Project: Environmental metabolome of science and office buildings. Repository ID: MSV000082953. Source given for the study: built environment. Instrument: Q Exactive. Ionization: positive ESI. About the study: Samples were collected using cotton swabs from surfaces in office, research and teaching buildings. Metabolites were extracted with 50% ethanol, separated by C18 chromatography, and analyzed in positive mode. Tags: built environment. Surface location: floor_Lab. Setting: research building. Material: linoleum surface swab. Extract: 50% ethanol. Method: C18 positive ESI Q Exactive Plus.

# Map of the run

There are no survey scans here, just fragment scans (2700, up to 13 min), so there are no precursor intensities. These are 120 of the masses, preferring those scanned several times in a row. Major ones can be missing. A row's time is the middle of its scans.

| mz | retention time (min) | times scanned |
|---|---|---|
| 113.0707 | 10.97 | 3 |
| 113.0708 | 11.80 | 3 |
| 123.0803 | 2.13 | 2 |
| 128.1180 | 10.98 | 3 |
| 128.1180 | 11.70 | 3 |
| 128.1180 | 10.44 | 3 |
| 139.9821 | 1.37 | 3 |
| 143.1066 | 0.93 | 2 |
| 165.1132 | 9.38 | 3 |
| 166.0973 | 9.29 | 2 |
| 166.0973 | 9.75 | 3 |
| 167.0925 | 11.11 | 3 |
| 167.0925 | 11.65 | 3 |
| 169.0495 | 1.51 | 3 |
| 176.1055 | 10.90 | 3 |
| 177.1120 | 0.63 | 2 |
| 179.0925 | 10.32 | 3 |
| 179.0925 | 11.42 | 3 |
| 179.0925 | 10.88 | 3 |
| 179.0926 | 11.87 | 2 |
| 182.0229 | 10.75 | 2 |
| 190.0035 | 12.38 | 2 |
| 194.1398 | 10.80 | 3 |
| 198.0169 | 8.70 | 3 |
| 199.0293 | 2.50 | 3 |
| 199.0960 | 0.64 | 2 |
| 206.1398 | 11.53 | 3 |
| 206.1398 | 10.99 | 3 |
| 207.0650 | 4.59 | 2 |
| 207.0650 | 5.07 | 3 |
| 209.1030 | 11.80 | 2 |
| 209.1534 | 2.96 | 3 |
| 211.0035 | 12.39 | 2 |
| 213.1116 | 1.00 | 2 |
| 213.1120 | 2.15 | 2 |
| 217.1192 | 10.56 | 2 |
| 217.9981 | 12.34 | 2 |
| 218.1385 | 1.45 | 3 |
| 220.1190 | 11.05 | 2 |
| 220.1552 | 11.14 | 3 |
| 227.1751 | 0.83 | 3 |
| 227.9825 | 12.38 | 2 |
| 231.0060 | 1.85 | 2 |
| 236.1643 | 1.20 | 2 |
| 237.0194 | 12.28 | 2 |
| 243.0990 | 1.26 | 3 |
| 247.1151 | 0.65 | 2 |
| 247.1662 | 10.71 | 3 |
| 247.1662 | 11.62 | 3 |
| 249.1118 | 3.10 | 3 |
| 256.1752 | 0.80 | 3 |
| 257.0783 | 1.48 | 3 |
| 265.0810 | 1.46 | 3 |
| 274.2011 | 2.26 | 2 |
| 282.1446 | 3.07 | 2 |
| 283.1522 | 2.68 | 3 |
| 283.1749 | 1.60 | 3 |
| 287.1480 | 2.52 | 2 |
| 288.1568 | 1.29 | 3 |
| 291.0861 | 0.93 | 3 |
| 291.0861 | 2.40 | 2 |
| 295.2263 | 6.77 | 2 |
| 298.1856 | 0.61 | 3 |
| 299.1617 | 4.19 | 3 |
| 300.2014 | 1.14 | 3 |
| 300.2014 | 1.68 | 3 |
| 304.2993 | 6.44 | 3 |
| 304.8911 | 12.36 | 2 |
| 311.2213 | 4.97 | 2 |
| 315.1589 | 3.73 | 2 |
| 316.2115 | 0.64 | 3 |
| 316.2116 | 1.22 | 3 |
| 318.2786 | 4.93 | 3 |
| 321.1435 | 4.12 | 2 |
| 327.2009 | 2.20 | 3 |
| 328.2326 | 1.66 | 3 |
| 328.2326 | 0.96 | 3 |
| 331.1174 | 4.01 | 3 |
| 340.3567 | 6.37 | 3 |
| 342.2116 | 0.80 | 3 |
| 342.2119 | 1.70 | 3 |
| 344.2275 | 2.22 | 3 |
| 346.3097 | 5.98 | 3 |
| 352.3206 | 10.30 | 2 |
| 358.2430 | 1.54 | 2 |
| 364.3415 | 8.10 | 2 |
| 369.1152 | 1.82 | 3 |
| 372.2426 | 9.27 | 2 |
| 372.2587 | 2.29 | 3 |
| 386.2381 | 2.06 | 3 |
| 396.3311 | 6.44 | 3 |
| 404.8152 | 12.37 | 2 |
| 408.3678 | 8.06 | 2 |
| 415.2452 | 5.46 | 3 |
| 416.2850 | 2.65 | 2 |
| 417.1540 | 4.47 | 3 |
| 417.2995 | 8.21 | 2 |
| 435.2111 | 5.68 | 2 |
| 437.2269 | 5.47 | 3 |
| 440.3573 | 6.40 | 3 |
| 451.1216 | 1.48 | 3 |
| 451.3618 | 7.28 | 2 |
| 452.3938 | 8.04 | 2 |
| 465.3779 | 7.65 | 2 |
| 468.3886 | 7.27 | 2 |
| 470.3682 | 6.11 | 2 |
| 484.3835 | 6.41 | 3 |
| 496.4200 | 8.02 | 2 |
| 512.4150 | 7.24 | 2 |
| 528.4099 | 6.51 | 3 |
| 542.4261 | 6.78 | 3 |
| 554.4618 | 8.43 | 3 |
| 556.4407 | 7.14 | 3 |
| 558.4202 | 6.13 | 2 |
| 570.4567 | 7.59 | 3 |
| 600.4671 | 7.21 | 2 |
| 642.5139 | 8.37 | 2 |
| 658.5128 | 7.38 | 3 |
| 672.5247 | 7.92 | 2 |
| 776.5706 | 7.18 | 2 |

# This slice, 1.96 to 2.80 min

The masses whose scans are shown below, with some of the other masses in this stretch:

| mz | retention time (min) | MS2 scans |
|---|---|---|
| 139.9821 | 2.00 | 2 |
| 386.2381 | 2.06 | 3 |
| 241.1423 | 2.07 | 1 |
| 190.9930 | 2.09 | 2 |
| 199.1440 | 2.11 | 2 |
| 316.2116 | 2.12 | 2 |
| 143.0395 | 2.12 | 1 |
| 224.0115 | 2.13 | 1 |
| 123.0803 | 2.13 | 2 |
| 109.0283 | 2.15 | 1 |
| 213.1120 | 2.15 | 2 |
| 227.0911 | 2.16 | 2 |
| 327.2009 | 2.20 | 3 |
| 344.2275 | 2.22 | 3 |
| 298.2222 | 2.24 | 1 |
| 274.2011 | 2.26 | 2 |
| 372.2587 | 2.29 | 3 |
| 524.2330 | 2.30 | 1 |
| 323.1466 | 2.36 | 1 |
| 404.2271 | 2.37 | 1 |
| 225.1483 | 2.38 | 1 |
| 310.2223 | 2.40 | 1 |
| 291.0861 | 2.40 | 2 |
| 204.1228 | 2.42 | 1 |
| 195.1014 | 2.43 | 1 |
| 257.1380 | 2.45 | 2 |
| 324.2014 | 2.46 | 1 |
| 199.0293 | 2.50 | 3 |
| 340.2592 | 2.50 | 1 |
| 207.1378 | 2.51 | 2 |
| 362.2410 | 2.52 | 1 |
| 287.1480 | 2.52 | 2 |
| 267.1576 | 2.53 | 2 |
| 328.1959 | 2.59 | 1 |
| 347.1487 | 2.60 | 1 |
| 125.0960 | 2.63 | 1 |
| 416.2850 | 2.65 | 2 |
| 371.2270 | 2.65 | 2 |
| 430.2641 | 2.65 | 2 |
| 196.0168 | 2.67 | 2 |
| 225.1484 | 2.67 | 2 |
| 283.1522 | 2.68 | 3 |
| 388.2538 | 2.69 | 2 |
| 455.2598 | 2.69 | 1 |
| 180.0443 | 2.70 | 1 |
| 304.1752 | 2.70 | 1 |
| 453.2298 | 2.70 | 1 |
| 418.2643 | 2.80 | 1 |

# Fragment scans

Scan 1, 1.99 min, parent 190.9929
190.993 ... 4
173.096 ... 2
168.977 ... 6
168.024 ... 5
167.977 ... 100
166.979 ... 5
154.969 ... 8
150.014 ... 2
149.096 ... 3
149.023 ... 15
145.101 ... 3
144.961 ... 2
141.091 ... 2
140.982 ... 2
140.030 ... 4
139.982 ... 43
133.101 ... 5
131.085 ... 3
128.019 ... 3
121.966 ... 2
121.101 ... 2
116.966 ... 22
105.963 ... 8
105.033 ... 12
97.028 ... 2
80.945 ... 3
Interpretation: Reads as inorganic or metal-containing ion. (p = 0.80)

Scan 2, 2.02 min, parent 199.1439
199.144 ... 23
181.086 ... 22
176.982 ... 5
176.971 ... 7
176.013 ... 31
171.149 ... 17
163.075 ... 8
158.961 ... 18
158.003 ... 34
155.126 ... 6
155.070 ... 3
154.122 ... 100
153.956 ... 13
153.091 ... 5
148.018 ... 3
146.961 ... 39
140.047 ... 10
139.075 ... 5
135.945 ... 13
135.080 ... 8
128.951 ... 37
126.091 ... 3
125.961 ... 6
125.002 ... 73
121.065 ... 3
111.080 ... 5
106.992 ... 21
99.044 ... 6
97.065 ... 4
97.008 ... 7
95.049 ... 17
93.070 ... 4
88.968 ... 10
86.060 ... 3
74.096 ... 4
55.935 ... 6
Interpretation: Best ion formula, uncertain: C10H19N2O2+. Some main peaks are unassigned, so the spectrum may be mixed.

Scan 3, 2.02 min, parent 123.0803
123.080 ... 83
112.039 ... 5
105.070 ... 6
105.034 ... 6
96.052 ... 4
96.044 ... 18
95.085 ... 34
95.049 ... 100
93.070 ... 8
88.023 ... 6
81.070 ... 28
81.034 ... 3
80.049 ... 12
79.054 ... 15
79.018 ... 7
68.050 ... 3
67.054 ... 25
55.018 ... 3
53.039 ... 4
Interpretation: Ion C8H11O+, likely [M+H]+ of C8H10O; structure open. (p = 0.85).
Peaks:
- 123.080 precursor
- 105.070 C8H9+ loss of H2O
- 95.085 C7H11+ loss of CO
- 95.049 C6H7O+ loss of C2H4
- 93.070 C7H9+ loss of CH2O
- 81.070 C6H9+ loss of C2H2O
- 79.054 C6H7+ loss of C2H4O
- 79.018 C5H3O+ loss of C3H8
- 67.054 C5H7+ loss of C3H4O
- 53.039 C4H5+ loss of C4H6O

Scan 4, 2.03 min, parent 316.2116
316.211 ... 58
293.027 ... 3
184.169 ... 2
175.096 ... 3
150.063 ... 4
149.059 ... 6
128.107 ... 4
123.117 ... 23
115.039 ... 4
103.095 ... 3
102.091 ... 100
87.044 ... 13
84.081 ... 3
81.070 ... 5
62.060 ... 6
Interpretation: Ion C16H30NO5+, likely [M+H]+ of C16H29NO5; structure open. (p = 0.89). Class: Fatty Acyls.
Candidates for C16H29NO5 [M+H]+, with the chance of each:
- COC(=O)CCC(=O)OCCN1C(C)(C)CC(O)CC1(C)C (0.11)
- CC1(C)CC(OC(=O)CCCC(=O)O)CC(C)(C)N1CCO (in silico) (0.03)
- COC(=O)CCC(=O)OC1CC(C)(C)N(CCO)C(C)(C)C1 (in silico) (0.03)
- other (0.83)
Peaks:
- 316.211 precursor
- 149.059 C9H9O2+
- 123.117 C9H15+
- 102.091 C5H12NO+
- 87.044 C4H7O2+
- 81.070 C6H9+
- 62.060 C2H8NO+

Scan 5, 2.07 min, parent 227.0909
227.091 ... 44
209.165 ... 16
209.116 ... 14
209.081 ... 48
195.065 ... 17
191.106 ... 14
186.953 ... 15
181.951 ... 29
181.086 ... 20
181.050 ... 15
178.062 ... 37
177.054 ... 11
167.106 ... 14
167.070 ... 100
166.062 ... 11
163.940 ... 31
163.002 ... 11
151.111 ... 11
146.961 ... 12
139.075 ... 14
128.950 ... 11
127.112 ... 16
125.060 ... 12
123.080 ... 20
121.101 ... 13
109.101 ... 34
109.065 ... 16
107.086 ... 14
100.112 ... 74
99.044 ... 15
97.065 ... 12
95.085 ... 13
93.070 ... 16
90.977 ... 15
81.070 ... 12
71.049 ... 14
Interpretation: Ion C11H15O5+, likely [M+H]+ of C11H14O5; structure open. (p = 0.77).
Peaks:
- 227.091 precursor
- 209.081 C11H13O4+ loss of H2O
- 195.065 C10H11O4+ loss of CH4O
- 181.086 C10H13O3+ loss of CH2O2
- 181.050 C9H9O4+ loss of C2H6O
- 178.062 C10H10O3+•
- 177.054 C10H9O3+
- 167.070 C9H11O3+ loss of C2H4O2
- 166.062 C9H10O3+•
- 139.075 C8H11O2+ loss of C3H4O3
- 127.112 C8H15O+ loss of C3O4
- 125.060 C7H9O2+
- 123.080 C8H11O+
- 121.101 C9H13+
- 109.101 C8H13+
- 109.065 C7H9O+
- 107.086 C8H11+
- 99.044 C5H7O2+
- 97.065 C6H9O+
- 95.085 C7H11+
- 93.070 C7H9+
- 81.070 C6H9+
- 71.049 C4H7O+

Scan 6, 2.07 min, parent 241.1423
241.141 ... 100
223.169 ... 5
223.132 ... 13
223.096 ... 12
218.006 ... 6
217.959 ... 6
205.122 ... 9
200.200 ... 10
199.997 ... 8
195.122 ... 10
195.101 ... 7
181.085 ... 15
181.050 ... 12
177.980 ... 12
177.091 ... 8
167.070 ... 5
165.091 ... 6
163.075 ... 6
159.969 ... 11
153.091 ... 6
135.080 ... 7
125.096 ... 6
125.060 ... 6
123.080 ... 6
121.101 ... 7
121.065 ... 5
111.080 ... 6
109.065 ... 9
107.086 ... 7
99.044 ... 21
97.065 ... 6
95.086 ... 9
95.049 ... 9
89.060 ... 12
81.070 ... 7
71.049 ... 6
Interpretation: Neutral losses: H2O to 223.132, 2 H2O to 205.122, C2H6O to 195.101, C6H10O4 to 95.086. Fragments with one fitting formula: 167.070 C9H11O3+, 153.091 C9H13O2+, 135.080 C9H11O+, 125.096 C8H13O+, 125.060 C7H9O2+, 123.080 C8H11O+, 121.101 C9H13+, 121.065 C8H9O+, 111.080 C7H11O+, 109.065 C7H9O+, 107.086 C8H11+, 99.044 C5H7O2+, 97.065 C6H9O+, 95.086 C7H11+, 95.049 C6H7O+, 89.060 C4H9O2+, 81.070 C6H9+, 71.049 C4H7O+. Commonly read as 89.060 (polyethylene glycol unit), though other structures fit.

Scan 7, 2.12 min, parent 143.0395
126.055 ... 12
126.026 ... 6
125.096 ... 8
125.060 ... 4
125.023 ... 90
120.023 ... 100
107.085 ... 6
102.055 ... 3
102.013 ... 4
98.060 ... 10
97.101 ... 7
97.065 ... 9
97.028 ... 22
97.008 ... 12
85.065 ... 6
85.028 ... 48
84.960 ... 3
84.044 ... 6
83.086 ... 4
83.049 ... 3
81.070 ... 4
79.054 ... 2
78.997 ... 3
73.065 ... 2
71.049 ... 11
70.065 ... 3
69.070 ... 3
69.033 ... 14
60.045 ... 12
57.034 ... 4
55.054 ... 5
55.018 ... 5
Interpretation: Fragments with one fitting formula: 98.060 C5H8NO+, 97.065 C6H9O+, 84.044 C4H6NO+, 71.049 C4H7O+, 69.033 C4H5O+.

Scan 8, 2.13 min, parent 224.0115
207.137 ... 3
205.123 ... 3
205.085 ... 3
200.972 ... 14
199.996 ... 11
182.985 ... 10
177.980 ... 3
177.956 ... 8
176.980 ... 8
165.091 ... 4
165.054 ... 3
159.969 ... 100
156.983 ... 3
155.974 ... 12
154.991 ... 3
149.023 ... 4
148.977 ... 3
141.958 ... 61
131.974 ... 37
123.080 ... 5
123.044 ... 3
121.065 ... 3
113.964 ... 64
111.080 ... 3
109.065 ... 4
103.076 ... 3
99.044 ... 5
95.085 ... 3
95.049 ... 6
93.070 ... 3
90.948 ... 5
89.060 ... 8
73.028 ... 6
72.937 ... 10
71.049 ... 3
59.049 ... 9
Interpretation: Likely iron adduct ion: FeC7H10N3O2+. (p = 0.86)

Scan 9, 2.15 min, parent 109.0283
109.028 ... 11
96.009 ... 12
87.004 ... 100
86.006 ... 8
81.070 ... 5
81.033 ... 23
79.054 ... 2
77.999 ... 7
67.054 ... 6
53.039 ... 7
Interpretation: The ion is C6H5O2+. Some main peaks are unassigned, so the spectrum may be mixed.

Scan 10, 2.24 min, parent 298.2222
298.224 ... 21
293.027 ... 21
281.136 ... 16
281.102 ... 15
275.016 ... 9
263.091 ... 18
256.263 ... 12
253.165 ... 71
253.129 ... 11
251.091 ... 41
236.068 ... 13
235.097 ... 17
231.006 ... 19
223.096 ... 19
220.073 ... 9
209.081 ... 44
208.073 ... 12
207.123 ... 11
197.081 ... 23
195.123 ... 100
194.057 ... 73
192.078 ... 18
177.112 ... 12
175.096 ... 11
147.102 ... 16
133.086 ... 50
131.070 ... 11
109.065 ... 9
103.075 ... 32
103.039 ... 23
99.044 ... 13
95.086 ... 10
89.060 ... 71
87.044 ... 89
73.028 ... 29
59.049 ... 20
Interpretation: Ion C13H32NO6+, likely [M+NH4]+ of C13H28O6; structure open. (p = 0.92).
Peaks:
- 298.224 precursor
- 253.165 C11H25O6+ loss of C2H7N
- 195.123 C8H19O5+
- 147.102 C7H15O3+
- 133.086 C6H13O3+
- 131.070 C6H11O3+
- 109.065 C7H9O+
- 103.075 C5H11O2+
- 103.039 C4H7O3+
- 99.044 C5H7O2+
- 95.086 C7H11+
- 89.060 C4H9O2+
- 87.044 C4H7O2+
- 73.028 C3H5O2+
- 59.049 C3H7O+

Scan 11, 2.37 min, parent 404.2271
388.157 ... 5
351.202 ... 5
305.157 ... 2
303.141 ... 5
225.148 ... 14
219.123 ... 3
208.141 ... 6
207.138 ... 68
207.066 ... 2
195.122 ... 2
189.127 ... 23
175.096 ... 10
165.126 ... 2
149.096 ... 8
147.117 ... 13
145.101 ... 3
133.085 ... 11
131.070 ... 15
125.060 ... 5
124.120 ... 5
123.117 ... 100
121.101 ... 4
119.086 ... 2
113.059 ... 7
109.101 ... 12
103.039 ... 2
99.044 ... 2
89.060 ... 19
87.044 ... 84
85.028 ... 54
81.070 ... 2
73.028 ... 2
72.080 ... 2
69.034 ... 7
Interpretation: Ion C19H34NO8+, likely [M+NH4]+ of C19H30O8; structure open. (p = 0.96). Class: Prenol lipids.
Candidates for C19H30O8 [M+NH4]+, with the chance of each:
- CC(=O)C=C(O)C1=C(C)CC(OC2OC(CO)C(O)C(O)C2O)CC1(C)C (0.23)
- CC(=O)C=CC12OC1(C)CC(OC1OC(CO)C(O)C(O)C1O)CC2(C)C (0.08)
- Sonchuionoside C, CC(=O)C=CC1=C(C)C(O)C(OC2OC(CO)C(O)C(O)C2O)CC1(C)C (0.06)
- Citroside A, CC(=O)C=C=C1C(C)(C)CC(O)CC1(C)OC1OC(CO)C(O)C(O)C1O (0.04)
- other (0.59)
Peaks:
- 351.202 C16H31O8+ loss of C3H3N
- 225.148 C13H21O3+
- 207.138 C13H19O2+
- 189.127 C13H17O+
- 175.096 C8H15O4+
- 149.096 C10H13O+
- 147.117 C11H15+
- 133.085 C6H13O3+
- 131.070 C6H11O3+
- 125.060 C7H9O2+
- 123.117 C9H15+
- 121.101 C9H13+
- 113.059 C6H9O2+
- 109.101 C8H13+
- 89.060 C4H9O2+
- 87.044 C4H7O2+
- 85.028 C4H5O2+
- 69.034 C4H5O+

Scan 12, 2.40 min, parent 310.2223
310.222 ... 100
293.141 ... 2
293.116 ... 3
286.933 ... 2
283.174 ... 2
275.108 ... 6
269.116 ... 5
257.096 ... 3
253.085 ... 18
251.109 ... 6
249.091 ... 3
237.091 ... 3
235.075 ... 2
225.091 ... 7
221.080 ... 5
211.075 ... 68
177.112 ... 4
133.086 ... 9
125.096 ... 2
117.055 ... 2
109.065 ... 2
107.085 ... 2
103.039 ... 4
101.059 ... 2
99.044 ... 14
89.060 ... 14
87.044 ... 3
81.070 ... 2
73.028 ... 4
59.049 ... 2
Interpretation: Best ion formula, uncertain: C14H32NO6+. The call may need more than this one scan.

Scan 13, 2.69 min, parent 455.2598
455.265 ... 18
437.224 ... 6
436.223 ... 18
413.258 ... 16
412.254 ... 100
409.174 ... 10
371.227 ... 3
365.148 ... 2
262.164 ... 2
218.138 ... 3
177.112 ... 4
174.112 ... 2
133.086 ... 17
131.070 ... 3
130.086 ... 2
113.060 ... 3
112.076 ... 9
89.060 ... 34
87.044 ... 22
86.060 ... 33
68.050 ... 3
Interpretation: Neutral losses: HNCO to 412.254. Fragments with one fitting formula: 133.086 C6H13O3+, 112.076 C6H10NO+, 89.060 C4H9O2+, 87.044 C4H7O2+, 86.060 C4H8NO+. Commonly read as 133.086 (polyethylene glycol unit), 89.060 (polyethylene glycol unit), though other structures fit. Formula candidates: C19H39N2O10+, score 0.27.

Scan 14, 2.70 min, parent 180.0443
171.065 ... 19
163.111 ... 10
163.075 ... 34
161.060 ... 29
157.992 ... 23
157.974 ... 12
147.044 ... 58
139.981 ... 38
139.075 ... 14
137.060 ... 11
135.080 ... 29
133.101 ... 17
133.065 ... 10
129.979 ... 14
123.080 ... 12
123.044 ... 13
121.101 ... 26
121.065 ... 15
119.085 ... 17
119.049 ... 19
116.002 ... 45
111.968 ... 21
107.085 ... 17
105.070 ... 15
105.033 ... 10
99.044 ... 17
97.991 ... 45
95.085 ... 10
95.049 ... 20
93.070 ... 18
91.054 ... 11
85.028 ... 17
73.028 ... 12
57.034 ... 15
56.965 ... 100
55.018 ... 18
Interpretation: Fragments with one fitting formula: 105.070 C8H9+, 85.028 C4H5O2+, 73.028 C3H5O2+, 57.034 C3H5O+, 55.018 C3H3O+.

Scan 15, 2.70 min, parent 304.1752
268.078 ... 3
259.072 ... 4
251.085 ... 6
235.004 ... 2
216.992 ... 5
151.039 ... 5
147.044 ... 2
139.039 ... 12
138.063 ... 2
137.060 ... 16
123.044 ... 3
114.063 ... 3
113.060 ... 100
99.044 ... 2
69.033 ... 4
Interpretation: [M+NH4]+ of C14H22O6; best candidate, uncertain: C=C(C)C(=O)OCCOCCOCCOC(=O)C(=C)C. (p = 0.64).
Candidates for C14H22O6 [M+NH4]+, with the chance of each:
- C=C(C)C(=O)OCCOCCOCCOC(=O)C(=C)C (0.64)
- 9,10-dihydro-(6R,11R,12R,14R)-colletodiol, CC1CC(O)C(O)CCC(=O)OC(C)CC=CC(=O)O1 (0.03)
- 8-[2-(2-methylprop-2-enoyloxy)ethoxy]-8-oxooctanoic acid, C=C(C)C(=O)OCCOC(=O)CCCCCCC(=O)O (0.03)
- other (0.30)
Peaks:
- 151.039 C8H7O3+
- 139.039 C7H7O3+
- 137.060 C8H9O2+
- 113.060 C6H9O2+
- 69.033 C4H5O+

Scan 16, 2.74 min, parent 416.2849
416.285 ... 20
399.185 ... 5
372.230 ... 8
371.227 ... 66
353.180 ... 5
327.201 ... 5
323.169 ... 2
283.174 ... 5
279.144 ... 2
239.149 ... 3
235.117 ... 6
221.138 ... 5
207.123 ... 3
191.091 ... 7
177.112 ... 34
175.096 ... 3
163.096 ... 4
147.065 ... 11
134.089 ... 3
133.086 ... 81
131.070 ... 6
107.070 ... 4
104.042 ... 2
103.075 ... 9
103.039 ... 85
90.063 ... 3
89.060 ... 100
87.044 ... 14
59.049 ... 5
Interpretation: Ion C18H42NO9+, likely [M+NH4]+ of C18H38O9; structure open. (p = 0.76). Class: Organooxygen compounds.
Peaks:
- 416.285 precursor
- 371.227 C16H35O9+ loss of C2H7N
- 327.201 C14H31O8+ loss of C4H11NO
- 283.174 C12H27O7+
- 221.138 C10H21O5+
- 191.091 C8H15O5+
- 177.112 C8H17O4+
- 147.065 C6H11O4+
- 133.086 C6H13O3+
- 131.070 C6H11O3+
- 107.070 C4H11O3+
- 103.075 C5H11O2+
- 103.039 C4H7O3+
- 89.060 C4H9O2+
- 87.044 C4H7O2+
- 59.049 C3H7O+

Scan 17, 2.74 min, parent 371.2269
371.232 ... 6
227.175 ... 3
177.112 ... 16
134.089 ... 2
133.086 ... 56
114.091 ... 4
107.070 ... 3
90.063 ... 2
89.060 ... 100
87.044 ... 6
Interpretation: The ion is C16H35O9+. Possibly formed in the source. (p = 0.99).
Peaks:
- 177.112 C8H17O4+
- 133.086 C6H13O3+
- 89.060 C4H9O2+
- 87.044 C4H7O2+

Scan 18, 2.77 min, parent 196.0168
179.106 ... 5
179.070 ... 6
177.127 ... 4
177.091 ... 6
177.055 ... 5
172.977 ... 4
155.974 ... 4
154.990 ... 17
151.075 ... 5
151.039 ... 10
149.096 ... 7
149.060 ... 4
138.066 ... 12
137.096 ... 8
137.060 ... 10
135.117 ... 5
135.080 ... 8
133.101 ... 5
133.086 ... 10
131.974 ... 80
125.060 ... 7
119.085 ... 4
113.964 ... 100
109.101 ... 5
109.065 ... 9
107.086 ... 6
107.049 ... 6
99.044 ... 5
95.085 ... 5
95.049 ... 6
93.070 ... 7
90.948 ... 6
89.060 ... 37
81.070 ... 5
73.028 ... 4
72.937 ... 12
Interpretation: Likely iron adduct ion: FeC6H10N3O+. (p = 0.73)

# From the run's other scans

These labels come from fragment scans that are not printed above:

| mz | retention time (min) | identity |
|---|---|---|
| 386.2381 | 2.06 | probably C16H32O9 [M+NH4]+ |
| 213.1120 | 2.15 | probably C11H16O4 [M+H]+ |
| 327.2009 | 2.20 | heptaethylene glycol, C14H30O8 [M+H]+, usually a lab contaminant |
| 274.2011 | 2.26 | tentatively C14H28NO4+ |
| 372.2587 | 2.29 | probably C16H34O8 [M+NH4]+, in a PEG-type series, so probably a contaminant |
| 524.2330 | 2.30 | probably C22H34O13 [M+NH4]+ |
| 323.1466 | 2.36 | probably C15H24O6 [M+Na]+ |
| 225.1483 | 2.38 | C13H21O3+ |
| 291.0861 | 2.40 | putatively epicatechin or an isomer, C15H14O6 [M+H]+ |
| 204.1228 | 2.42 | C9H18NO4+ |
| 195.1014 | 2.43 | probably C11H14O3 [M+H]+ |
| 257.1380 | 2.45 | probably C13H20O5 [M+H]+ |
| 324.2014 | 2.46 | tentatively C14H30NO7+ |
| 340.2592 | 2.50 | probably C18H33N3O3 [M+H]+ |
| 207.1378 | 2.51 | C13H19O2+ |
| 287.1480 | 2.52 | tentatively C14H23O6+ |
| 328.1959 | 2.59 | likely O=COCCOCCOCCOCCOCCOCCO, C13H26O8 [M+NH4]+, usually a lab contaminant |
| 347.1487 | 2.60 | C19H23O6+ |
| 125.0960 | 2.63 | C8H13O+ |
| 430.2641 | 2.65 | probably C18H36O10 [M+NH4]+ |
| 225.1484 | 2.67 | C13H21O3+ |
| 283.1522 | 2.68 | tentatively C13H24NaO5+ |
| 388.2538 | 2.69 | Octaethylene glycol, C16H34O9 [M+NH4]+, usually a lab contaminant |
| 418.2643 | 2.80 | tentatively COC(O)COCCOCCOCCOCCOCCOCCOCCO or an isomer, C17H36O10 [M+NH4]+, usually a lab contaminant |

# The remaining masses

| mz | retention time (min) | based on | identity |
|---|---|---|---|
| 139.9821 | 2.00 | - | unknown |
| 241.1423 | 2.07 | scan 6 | unknown |
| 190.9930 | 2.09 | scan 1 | probably an inorganic or metal-containing ion |
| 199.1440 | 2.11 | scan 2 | tentatively C10H19N2O2+ (the spectrum may be mixed) |
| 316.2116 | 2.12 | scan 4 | probably C16H29NO5 [M+H]+ |
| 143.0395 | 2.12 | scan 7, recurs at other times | unknown (perhaps background, or a peak's tail) |
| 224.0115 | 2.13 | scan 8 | probably an iron adduct ion |
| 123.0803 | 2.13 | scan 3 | probably C8H10O [M+H]+ |
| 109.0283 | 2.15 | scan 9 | probably C6H5O2+ (the spectrum may be mixed) |
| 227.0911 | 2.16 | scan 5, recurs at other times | probably C11H14O5 [M+H]+ (perhaps background, or a peak's tail) |
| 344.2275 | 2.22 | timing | probably [M+NH4]+ of the molecule that gives 327.2009 (heptaethylene glycol), usually a lab contaminant |
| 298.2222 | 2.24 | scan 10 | probably C13H28O6 [M+NH4]+ |
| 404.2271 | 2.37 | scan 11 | probably C19H30O8 [M+NH4]+ |
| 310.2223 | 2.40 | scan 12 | tentatively C14H32NO6+ |
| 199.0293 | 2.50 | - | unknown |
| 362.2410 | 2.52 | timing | probably [M+Na]+ of the molecule that gives 340.2592 (C18H33N3O3) |
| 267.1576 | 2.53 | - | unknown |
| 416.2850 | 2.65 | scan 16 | probably C18H38O9 [M+NH4]+, in a PEG-type series, so probably a contaminant |
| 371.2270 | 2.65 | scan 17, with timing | probably [M+H]+ of the molecule that gives 388.2538 (Octaethylene glycol), usually a lab contaminant |
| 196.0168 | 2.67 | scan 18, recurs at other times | probably an iron adduct ion (perhaps background, or a peak's tail) |
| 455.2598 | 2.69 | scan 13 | unknown |
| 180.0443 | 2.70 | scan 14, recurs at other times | unknown (perhaps background, or a peak's tail) |
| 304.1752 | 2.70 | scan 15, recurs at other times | tentatively C=C(C)C(=O)OCCOCCOCCOC(=O)C(=C)C, C14H22O6 [M+NH4]+, usually a lab contaminant (perhaps background, or a peak's tail) |
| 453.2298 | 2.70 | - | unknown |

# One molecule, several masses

- At 2.20 min, 2 masses probably come from one molecule, heptaethylene glycol (C14H30O8), usually a lab contaminant: 327.2009 [M+H]+ and 344.2275 [M+NH4]+.
- At 2.50 min, 2 masses probably come from one molecule, C18H33N3O3: 340.2592 [M+H]+ and 362.2410 [M+Na]+.
- At 2.69 min, 2 masses probably come from one molecule, Octaethylene glycol (C16H34O9), usually a lab contaminant: 388.2538 [M+NH4]+ and 371.2270 [M+H]+.